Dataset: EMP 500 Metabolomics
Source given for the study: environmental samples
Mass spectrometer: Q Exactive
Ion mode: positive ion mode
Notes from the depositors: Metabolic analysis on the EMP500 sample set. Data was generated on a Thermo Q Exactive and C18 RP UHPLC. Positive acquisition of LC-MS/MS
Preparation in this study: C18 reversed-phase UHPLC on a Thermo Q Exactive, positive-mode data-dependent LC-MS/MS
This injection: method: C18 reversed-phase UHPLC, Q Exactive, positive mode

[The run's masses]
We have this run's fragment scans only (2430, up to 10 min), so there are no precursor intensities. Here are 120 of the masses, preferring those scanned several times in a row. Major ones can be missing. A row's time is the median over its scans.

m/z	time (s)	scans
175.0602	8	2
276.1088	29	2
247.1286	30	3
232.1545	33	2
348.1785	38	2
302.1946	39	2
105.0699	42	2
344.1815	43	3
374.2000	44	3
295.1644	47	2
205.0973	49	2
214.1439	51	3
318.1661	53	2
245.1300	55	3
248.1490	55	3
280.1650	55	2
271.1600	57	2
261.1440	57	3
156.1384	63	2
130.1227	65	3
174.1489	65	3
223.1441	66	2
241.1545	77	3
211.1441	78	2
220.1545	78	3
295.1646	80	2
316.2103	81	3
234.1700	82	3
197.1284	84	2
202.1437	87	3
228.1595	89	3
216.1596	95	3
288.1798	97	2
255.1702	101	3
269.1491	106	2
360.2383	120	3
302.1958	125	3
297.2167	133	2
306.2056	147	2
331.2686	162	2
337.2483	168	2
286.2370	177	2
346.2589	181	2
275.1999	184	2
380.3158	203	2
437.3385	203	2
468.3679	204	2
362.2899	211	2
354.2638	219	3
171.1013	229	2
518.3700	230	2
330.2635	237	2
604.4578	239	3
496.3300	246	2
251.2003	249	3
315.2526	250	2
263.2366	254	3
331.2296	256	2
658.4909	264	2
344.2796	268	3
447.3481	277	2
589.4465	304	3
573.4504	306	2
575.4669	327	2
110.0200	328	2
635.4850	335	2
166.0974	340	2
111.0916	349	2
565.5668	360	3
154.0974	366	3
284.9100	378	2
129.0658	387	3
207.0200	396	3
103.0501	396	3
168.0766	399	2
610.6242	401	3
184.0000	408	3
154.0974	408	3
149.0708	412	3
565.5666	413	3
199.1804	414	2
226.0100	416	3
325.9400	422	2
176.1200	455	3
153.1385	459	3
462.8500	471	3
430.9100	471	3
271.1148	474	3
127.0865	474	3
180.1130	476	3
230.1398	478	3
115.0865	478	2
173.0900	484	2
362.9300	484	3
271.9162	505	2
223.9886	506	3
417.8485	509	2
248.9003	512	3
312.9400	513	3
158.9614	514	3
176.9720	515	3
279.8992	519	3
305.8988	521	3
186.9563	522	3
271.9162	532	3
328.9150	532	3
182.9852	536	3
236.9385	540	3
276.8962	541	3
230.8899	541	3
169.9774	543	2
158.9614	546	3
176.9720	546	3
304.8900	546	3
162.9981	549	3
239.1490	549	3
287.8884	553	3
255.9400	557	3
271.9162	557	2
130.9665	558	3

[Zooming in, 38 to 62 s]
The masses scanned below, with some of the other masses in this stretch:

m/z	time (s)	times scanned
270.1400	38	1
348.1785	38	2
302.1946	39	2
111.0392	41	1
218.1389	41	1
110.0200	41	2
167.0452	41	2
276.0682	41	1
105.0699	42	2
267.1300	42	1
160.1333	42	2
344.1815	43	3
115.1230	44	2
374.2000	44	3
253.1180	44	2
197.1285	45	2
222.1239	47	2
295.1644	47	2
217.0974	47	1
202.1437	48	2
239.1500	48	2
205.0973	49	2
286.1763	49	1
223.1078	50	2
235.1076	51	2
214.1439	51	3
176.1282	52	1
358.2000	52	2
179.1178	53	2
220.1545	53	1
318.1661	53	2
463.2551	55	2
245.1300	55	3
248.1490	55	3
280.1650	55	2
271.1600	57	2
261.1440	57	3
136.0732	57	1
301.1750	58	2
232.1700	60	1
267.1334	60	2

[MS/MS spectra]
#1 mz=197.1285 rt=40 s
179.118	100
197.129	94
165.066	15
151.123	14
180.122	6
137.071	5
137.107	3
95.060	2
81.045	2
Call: Likely formula C10H16N2O2 ([M+H]+, ion C10H17N2O2+).
Chance of each structure for C10H16N2O2 [M+H]+:
7-(1H-imidazol-5-yl)heptanoic acid, O=C(O)CCCCCCc1cnc[nH]1 32%
7-(1H-imidazol-2-yl)heptanoic acid, O=C(O)CCCCCCc1ncc[nH]1 4%
other 64%
Peaks:
m/z 197.129 C10H17N2O2+ precursor
m/z 179.118 C10H15N2O+ loss of H2O
m/z 151.123 C9H15N2+ loss of CH2O2
m/z 137.071 C7H9N2O+ loss of C3H8O

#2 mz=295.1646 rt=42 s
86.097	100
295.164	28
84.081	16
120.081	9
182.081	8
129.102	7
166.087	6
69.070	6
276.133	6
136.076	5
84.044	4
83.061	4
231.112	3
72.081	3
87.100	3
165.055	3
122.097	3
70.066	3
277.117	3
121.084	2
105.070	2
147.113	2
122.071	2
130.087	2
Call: Tentatively H-Leu-Tyr-OH, CC(C)CC(N)C(=O)NC(Cc1ccc(O)cc1)C(=O)O or a related isomer (C15H22N2O4, [M+H]+).
Peaks:
m/z 295.164 C15H23N2O4+ precursor
m/z 182.081 C9H12NO3+
m/z 166.087 C9H12NO2+
m/z 136.076 C8H10NO+
m/z 129.102 C6H13N2O+
m/z 120.081 C8H10N+
m/z 86.097 C5H12N+
m/z 84.081 C5H10N+
m/z 84.044 C4H6NO+
m/z 83.061 C4H7N2+
m/z 69.070 C5H9+

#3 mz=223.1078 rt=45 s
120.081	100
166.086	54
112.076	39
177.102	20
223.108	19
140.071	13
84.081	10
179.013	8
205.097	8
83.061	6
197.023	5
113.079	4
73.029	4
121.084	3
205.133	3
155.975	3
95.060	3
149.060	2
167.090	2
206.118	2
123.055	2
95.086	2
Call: Tentative: Glycyl-L-phenylalanine (C11H14N2O3, [M+H]+), NCC(=O)NC(Cc1ccccc1)C(=O)O, or a close isomer.
Peaks:
m/z 223.108 C11H15N2O3+ precursor
m/z 205.097 C11H13N2O2+ loss of H2O
m/z 177.102 C10H13N2O+ loss of CH2O2
m/z 166.086 C9H12NO2+ loss of C2H3NO
m/z 149.060 C9H9O2+ loss of C2H6N2O
m/z 120.081 C8H10N+

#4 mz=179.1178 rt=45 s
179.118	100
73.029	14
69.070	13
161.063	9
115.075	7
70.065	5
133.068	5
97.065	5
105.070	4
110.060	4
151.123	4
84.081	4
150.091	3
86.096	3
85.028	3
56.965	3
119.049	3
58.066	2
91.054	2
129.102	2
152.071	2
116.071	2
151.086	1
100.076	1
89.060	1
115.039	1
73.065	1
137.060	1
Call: Best ion formula, uncertain: C10H15N2O+.
Peaks:
m/z 179.118 C10H15N2O+ precursor
m/z 151.123 C9H15N2+ loss of CO
m/z 151.086 C8H11N2O+ loss of C2H4
m/z 150.091 C9H12NO+ loss of CH3N
m/z 129.102 C6H13N2O+ loss of C4H2
m/z 119.049 C8H7O+ loss of C2H8N2
m/z 110.060 C6H8NO+ loss of C4H7N
m/z 105.070 C8H9+ loss of C2H6N2O
m/z 100.076 C5H10NO+ loss of C5H5N
m/z 97.065 C6H9O+ loss of C4H6N2
m/z 91.054 C7H7+ loss of C3H8N2O
m/z 86.096 C5H12N+ loss of C5H3NO
m/z 84.081 C5H10N+ loss of C5H5NO
m/z 73.065 C4H9O+
m/z 70.065 C4H8N+
m/z 69.070 C5H9+
m/z 58.066 C3H8N+

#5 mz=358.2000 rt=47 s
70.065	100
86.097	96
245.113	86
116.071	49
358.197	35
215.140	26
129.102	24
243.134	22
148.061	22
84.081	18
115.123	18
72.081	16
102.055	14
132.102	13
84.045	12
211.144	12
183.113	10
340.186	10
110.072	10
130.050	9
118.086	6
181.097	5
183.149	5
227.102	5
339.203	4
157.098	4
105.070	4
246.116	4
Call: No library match. Formula: undetermined. Low-mass fragments fit 132.102 C6H14NO2+, 130.050 C5H8NO3+, 118.086 C5H12NO2+, 116.071 C5H10NO2+, 115.123 C6H15N2+, 102.055 C4H8NO2+, 86.097 C5H12N+, 84.081 C5H10N+, 84.045 C4H6NO+, 72.081 C4H10N+, 70.065 C4H8N+. Possible markers: 86.097 (leucine or isoleucine immonium), 84.081 (lysine or pipecolate immonium), 70.065 (proline immonium).

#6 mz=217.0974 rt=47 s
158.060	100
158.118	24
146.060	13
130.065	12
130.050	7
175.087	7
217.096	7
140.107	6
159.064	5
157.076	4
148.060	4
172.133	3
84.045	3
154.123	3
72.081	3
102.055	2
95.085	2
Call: Composition C12H13N2O2+; not identified further.
Chance of each structure:
Bacilsubteramide A, CC(=O)NCCC1(O)C(=O)Nc2ccccc21 as [M+H-H2O]+ 17%
CC(=O)NCC=C1C(=O)Nc2ccccc21 as [M+H]+ (in silico) 3%
other 80%
Peaks:
m/z 217.096 C12H13N2O2+ precursor
m/z 175.087 C10H11N2O+ loss of C2H2O
m/z 158.060 C10H8NO+ loss of C2H5NO
m/z 157.076 C10H9N2+ loss of C2H4O2
m/z 146.060 C9H8NO+ loss of C3H5NO
m/z 130.065 C9H8N+ loss of C3H5NO2

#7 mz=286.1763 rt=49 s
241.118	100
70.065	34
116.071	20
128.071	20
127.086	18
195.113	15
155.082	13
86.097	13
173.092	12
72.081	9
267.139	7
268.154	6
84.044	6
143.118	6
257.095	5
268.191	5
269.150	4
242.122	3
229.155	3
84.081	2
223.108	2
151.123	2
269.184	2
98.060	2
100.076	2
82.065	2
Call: Likely formula C13H23N3O4 ([M+H]+, ion C13H24N3O4+).
Chance of each structure for C13H23N3O4 [M+H]+:
CC(C)CC(N)C(=O)NCC(=O)N1CCCC1C(=O)O 21%
Ile-Gly-Pro, CCC(C)C(N)C(=O)NCC(=O)N1CCCC1C(=O)O 5%
CN(C)CC1CC(O)CN1C(=O)N1CCCC1C(=O)O 4%
other 70%
Peaks:
m/z 241.118 C11H17N2O4+ loss of C2H7N
m/z 195.113 C10H15N2O2+ loss of C3H9NO2
m/z 173.092 C7H13N2O3+
m/z 155.082 C7H11N2O2+
m/z 143.118 C7H15N2O+
m/z 128.071 C6H10NO2+
m/z 127.086 C6H11N2O+
m/z 116.071 C5H10NO2+
m/z 86.097 C5H12N+
m/z 84.044 C4H6NO+
m/z 72.081 C4H10N+
m/z 70.065 C4H8N+

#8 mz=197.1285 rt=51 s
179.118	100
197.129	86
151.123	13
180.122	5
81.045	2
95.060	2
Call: Likely formula C10H16N2O2 ([M+H]+, ion C10H17N2O2+).
Chance of each structure for C10H16N2O2 [M+H]+:
7-(1H-imidazol-5-yl)heptanoic acid, O=C(O)CCCCCCc1cnc[nH]1 32%
7-(1H-imidazol-2-yl)heptanoic acid, O=C(O)CCCCCCc1ncc[nH]1 4%
other 64%
Peaks:
m/z 197.129 C10H17N2O2+ precursor
m/z 179.118 C10H15N2O+ loss of H2O
m/z 151.123 C9H15N2+ loss of CH2O2

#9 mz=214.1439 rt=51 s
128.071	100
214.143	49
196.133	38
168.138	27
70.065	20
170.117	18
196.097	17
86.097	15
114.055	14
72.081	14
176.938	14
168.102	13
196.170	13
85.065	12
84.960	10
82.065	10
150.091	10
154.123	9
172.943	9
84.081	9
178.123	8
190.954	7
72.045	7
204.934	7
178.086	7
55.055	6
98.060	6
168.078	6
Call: Likely formula C11H19NO3 ([M+H]+, ion C11H20NO3+).
Peaks:
m/z 214.143 C11H20NO3+ precursor
m/z 196.133 C11H18NO2+ loss of H2O
m/z 178.123 C11H16NO+ loss of 2 H2O
m/z 170.117 C9H16NO2+ loss of C2H4O
m/z 168.138 C10H18NO+ loss of CH2O2
m/z 168.102 C9H14NO2+ loss of C2H6O
m/z 154.123 C9H16NO+ loss of C2H4O2
m/z 150.091 C9H12NO+
m/z 128.071 C6H10NO2+ loss of C5H10O
m/z 114.055 C5H8NO2+
m/z 98.060 C5H8NO+
m/z 86.097 C5H12N+
m/z 85.065 C5H9O+
m/z 84.081 C5H10N+
m/z 82.065 C5H8N+
m/z 72.081 C4H10N+
m/z 72.045 C3H6NO+
m/z 70.065 C4H8N+
m/z 55.055 C4H7+

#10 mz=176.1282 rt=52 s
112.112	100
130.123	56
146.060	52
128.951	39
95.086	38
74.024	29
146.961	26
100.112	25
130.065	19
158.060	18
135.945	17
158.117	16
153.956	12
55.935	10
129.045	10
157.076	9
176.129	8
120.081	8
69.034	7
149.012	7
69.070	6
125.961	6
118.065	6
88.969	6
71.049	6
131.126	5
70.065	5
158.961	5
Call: Likely formula C8H17NO3 ([M+H]+, ion C8H18NO3+).
Chance of each structure for C8H17NO3 [M+H]+:
2-amino-3-hydroxyoctanoic acid, CCCCCC(O)C(N)C(=O)O 26%
other 74%
Peaks:
m/z 176.129 C8H18NO3+ precursor
m/z 158.117 C8H16NO2+ loss of H2O
m/z 130.123 C7H16NO+ loss of CH2O2
m/z 112.112 C7H14N+ loss of CH2O2 + H2O
m/z 100.112 C6H14N+ loss of C2H4O3
m/z 95.086 C7H11+
m/z 74.024 C2H4NO2+
m/z 71.049 C4H7O+
m/z 70.065 C4H8N+
m/z 69.070 C5H9+
m/z 69.034 C4H5O+

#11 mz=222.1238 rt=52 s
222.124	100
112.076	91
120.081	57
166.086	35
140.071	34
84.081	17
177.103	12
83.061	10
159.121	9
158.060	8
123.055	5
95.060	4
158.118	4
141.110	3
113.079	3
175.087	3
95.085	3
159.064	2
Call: Best ion formula, uncertain: C11H16N3O2+. This ion alone may not settle the call.
Peaks:
m/z 222.124 C11H16N3O2+ precursor
m/z 177.103 C10H13N2O+ loss of CH3NO
m/z 166.086 C9H12NO2+ loss of C2H4N2
m/z 158.060 C10H8NO+
m/z 140.071 C7H10NO2+ loss of C4H6N2
m/z 123.055 C6H7N2O+ loss of C5H9NO
m/z 120.081 C8H10N+
m/z 112.076 C6H10NO+
m/z 95.060 C5H7N2+
m/z 84.081 C5H10N+
m/z 83.061 C4H7N2+

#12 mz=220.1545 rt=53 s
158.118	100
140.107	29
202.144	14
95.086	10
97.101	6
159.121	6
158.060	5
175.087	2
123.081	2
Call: Composition C10H22NO4+; not identified further.
Peaks:
m/z 202.144 C10H20NO3+ loss of H2O
m/z 158.118 C8H16NO2+ loss of C2H6O2
m/z 140.107 C8H14NO+
m/z 97.101 C7H13+
m/z 95.086 C7H11+

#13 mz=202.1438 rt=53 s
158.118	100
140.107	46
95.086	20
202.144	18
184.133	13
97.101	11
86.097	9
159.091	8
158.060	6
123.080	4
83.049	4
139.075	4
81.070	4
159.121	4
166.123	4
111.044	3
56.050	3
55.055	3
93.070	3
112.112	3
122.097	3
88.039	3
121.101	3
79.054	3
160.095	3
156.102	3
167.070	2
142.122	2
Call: Composition C10H20NO3+; not identified further.
Peaks:
m/z 202.144 C10H20NO3+ precursor
m/z 184.133 C10H18NO2+ loss of H2O
m/z 158.118 C8H16NO2+ loss of C2H4O
m/z 140.107 C8H14NO+ loss of C2H6O2
m/z 123.080 C8H11O+
m/z 97.101 C7H13+
m/z 95.086 C7H11+
m/z 86.097 C5H12N+
m/z 83.049 C5H7O+

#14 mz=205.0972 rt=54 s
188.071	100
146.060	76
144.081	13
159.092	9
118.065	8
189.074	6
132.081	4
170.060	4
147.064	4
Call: [M+H]+ of Tryptophan (C11H12N2O2); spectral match. NC(Cc1c[nH]c2ccccc12)C(=O)O The spectrum does not separate it from O=C(O)CNCc1c[nH]c2ccccc12.
Peaks:
m/z 188.071 C11H10NO2+ loss of NH3
m/z 170.060 C11H8NO+ loss of H2O + NH3
m/z 159.092 C10H11N2+ loss of CH2O2
m/z 146.060 C9H8NO+ loss of C2H5NO
m/z 144.081 C10H10N+ loss of CH3NO2
m/z 132.081 C9H10N+ loss of C2H3NO2
m/z 118.065 C8H8N+ loss of C3H5NO2

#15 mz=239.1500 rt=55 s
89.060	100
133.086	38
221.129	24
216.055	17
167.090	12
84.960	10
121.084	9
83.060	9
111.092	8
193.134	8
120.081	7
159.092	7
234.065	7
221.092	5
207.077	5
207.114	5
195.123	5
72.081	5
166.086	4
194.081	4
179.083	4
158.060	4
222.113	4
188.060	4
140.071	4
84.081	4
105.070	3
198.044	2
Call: Likely pentaethylene glycol, OCCOCCOCCOCCOCCO (C10H22O6, [M+H]+). This scan alone may not settle the call.
Chance of each structure for C10H22O6 [M+H]+:
pentaethylene glycol, OCCOCCOCCOCCOCCO 72%
2-[2-[1-[2-(2-hydroxyethoxy)ethoxy]ethoxy]ethoxy]ethanol, CC(OCCOCCO)OCCOCCO 4%
other 24%
Peaks:
m/z 195.123 C8H19O5+ loss of C2H4O
m/z 167.090 C6H15O5+ loss of C4H8O
m/z 133.086 C6H13O3+
m/z 89.060 C4H9O2+

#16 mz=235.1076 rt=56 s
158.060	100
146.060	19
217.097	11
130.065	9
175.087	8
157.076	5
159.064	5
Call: Tentatively Bacilsubteramide A, CC(=O)NCCC1(O)C(=O)Nc2ccccc21 (C12H14N2O3, [M+H]+).
Chance of each structure for C12H14N2O3 [M+H]+:
Bacilsubteramide A, CC(=O)NCCC1(O)C(=O)Nc2ccccc21 68%
other 32%
Peaks:
m/z 217.097 C12H13N2O2+ loss of H2O
m/z 175.087 C10H11N2O+ loss of C2H4O2
m/z 158.060 C10H8NO+ loss of C2H7NO2
m/z 157.076 C10H9N2+ loss of C2H6O3
m/z 146.060 C9H8NO+ loss of C3H7NO2
m/z 130.065 C9H8N+

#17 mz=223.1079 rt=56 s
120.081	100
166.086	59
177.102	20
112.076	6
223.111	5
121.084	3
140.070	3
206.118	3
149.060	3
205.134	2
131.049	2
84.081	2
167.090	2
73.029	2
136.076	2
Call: Neutral formula C11H14N2O3 ([M+H]+); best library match Glycyl-L-phenylalanine, SMILES NCC(=O)NC(Cc1ccccc1)C(=O)O.
Peaks:
m/z 177.102 C10H13N2O+ loss of CH2O2
m/z 166.086 C9H12NO2+ loss of C2H3NO
m/z 149.060 C9H9O2+ loss of C2H6N2O
m/z 131.049 C9H7O+ loss of C2H8N2O2
m/z 120.081 C8H10N+ phenylalanine immonium

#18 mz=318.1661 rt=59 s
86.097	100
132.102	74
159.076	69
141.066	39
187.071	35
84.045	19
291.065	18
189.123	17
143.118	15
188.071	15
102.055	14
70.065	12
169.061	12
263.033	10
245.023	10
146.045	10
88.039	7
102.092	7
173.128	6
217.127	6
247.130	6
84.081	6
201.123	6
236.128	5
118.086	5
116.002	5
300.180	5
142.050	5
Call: Likely formula C13H23N3O6 ([M+H]+, ion C13H24N3O6+). Likely class: Carboxylic acids and derivatives.
Chance of each structure for C13H23N3O6 [M+H]+:
Glu-Gly-Leu, CC(C)CC(NC(=O)CNC(=O)C(N)CCC(=O)O)C(=O)O 16%
Glu-Gly-Ile, CCC(C)C(NC(=O)CNC(=O)C(N)CCC(=O)O)C(=O)O 8%
other 76%
Peaks:
m/z 247.130 C10H19N2O5+ loss of C3H5NO
m/z 201.123 C9H17N2O3+
m/z 189.123 C8H17N2O3+
m/z 188.071 C11H10NO2+
m/z 187.071 C7H11N2O4+
m/z 173.128 C8H17N2O2+
m/z 169.061 C7H9N2O3+
m/z 159.076 C6H11N2O3+
m/z 146.045 C5H8NO4+
m/z 143.118 C7H15N2O+
m/z 142.050 C6H8NO3+
m/z 141.066 C6H9N2O2+
m/z 132.102 C6H14NO2+
m/z 118.086 C5H12NO2+
m/z 102.092 C5H12NO+
m/z 102.055 C4H8NO2+
m/z 88.039 C3H6NO2+
m/z 86.097 C5H12N+
m/z 84.081 C5H10N+
m/z 84.045 C4H6NO+
m/z 70.065 C4H8N+

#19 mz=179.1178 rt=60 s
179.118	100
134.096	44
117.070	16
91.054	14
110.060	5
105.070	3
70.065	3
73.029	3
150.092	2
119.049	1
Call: Composition C10H15N2O+; not identified further.
Peaks:
m/z 179.118 C10H15N2O+ precursor
m/z 134.096 C9H12N+ loss of CH3NO
m/z 117.070 C9H9+ loss of CH6N2O
m/z 110.060 C6H8NO+ loss of C4H7N
m/z 105.070 C8H9+ loss of C2H6N2O
m/z 91.054 C7H7+ loss of C3H8N2O
m/z 70.065 C4H8N+

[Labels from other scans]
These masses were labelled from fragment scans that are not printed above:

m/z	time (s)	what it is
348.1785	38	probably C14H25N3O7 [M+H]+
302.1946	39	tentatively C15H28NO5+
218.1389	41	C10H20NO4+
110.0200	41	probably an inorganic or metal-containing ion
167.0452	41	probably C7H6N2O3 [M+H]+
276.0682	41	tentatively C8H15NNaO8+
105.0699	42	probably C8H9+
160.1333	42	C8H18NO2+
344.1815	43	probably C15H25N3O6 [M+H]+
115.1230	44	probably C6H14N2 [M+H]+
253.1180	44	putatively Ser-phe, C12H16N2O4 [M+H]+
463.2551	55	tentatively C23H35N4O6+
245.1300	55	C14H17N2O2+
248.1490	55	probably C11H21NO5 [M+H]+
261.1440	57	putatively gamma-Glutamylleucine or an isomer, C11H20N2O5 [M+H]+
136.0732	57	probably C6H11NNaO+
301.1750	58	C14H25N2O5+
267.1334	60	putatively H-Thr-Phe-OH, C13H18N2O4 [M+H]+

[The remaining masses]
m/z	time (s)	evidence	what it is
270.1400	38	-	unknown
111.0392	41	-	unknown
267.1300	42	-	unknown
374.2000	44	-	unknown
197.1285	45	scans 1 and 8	probably C10H16N2O2 [M+H]+
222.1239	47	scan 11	tentatively C11H16N3O2+
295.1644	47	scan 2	tentatively H-Leu-Tyr-OH or an isomer, C15H22N2O4 [M+H]+
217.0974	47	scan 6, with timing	probably [M+H-H2O]+ of the molecule that gives 235.1076 (tentatively Bacilsubteramide A)
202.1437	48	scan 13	C10H20NO3+
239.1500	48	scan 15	likely pentaethylene glycol, C10H22O6 [M+H]+, usually a lab contaminant
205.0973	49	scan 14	putatively Tryptophan or an isomer, C11H12N2O2 [M+H]+
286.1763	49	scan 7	probably C13H23N3O4 [M+H]+
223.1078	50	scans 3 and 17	putatively Glycyl-L-phenylalanine, C11H14N2O3 [M+H]+
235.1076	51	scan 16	tentatively Bacilsubteramide A, C12H14N2O3 [M+H]+
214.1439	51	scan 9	probably C11H19NO3 [M+H]+
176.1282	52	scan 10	probably C8H17NO3 [M+H]+
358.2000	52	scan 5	unknown
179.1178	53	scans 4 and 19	tentatively C10H15N2O+
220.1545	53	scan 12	C10H22NO4+
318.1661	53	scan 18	probably C13H23N3O6 [M+H]+
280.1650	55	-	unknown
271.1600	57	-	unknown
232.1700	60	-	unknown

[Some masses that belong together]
- At 51 s, 2 masses probably come from one molecule, tentatively Bacilsubteramide A (C12H14N2O3): 235.1076 [M+H]+ and 217.0974 [M+H-H2O]+.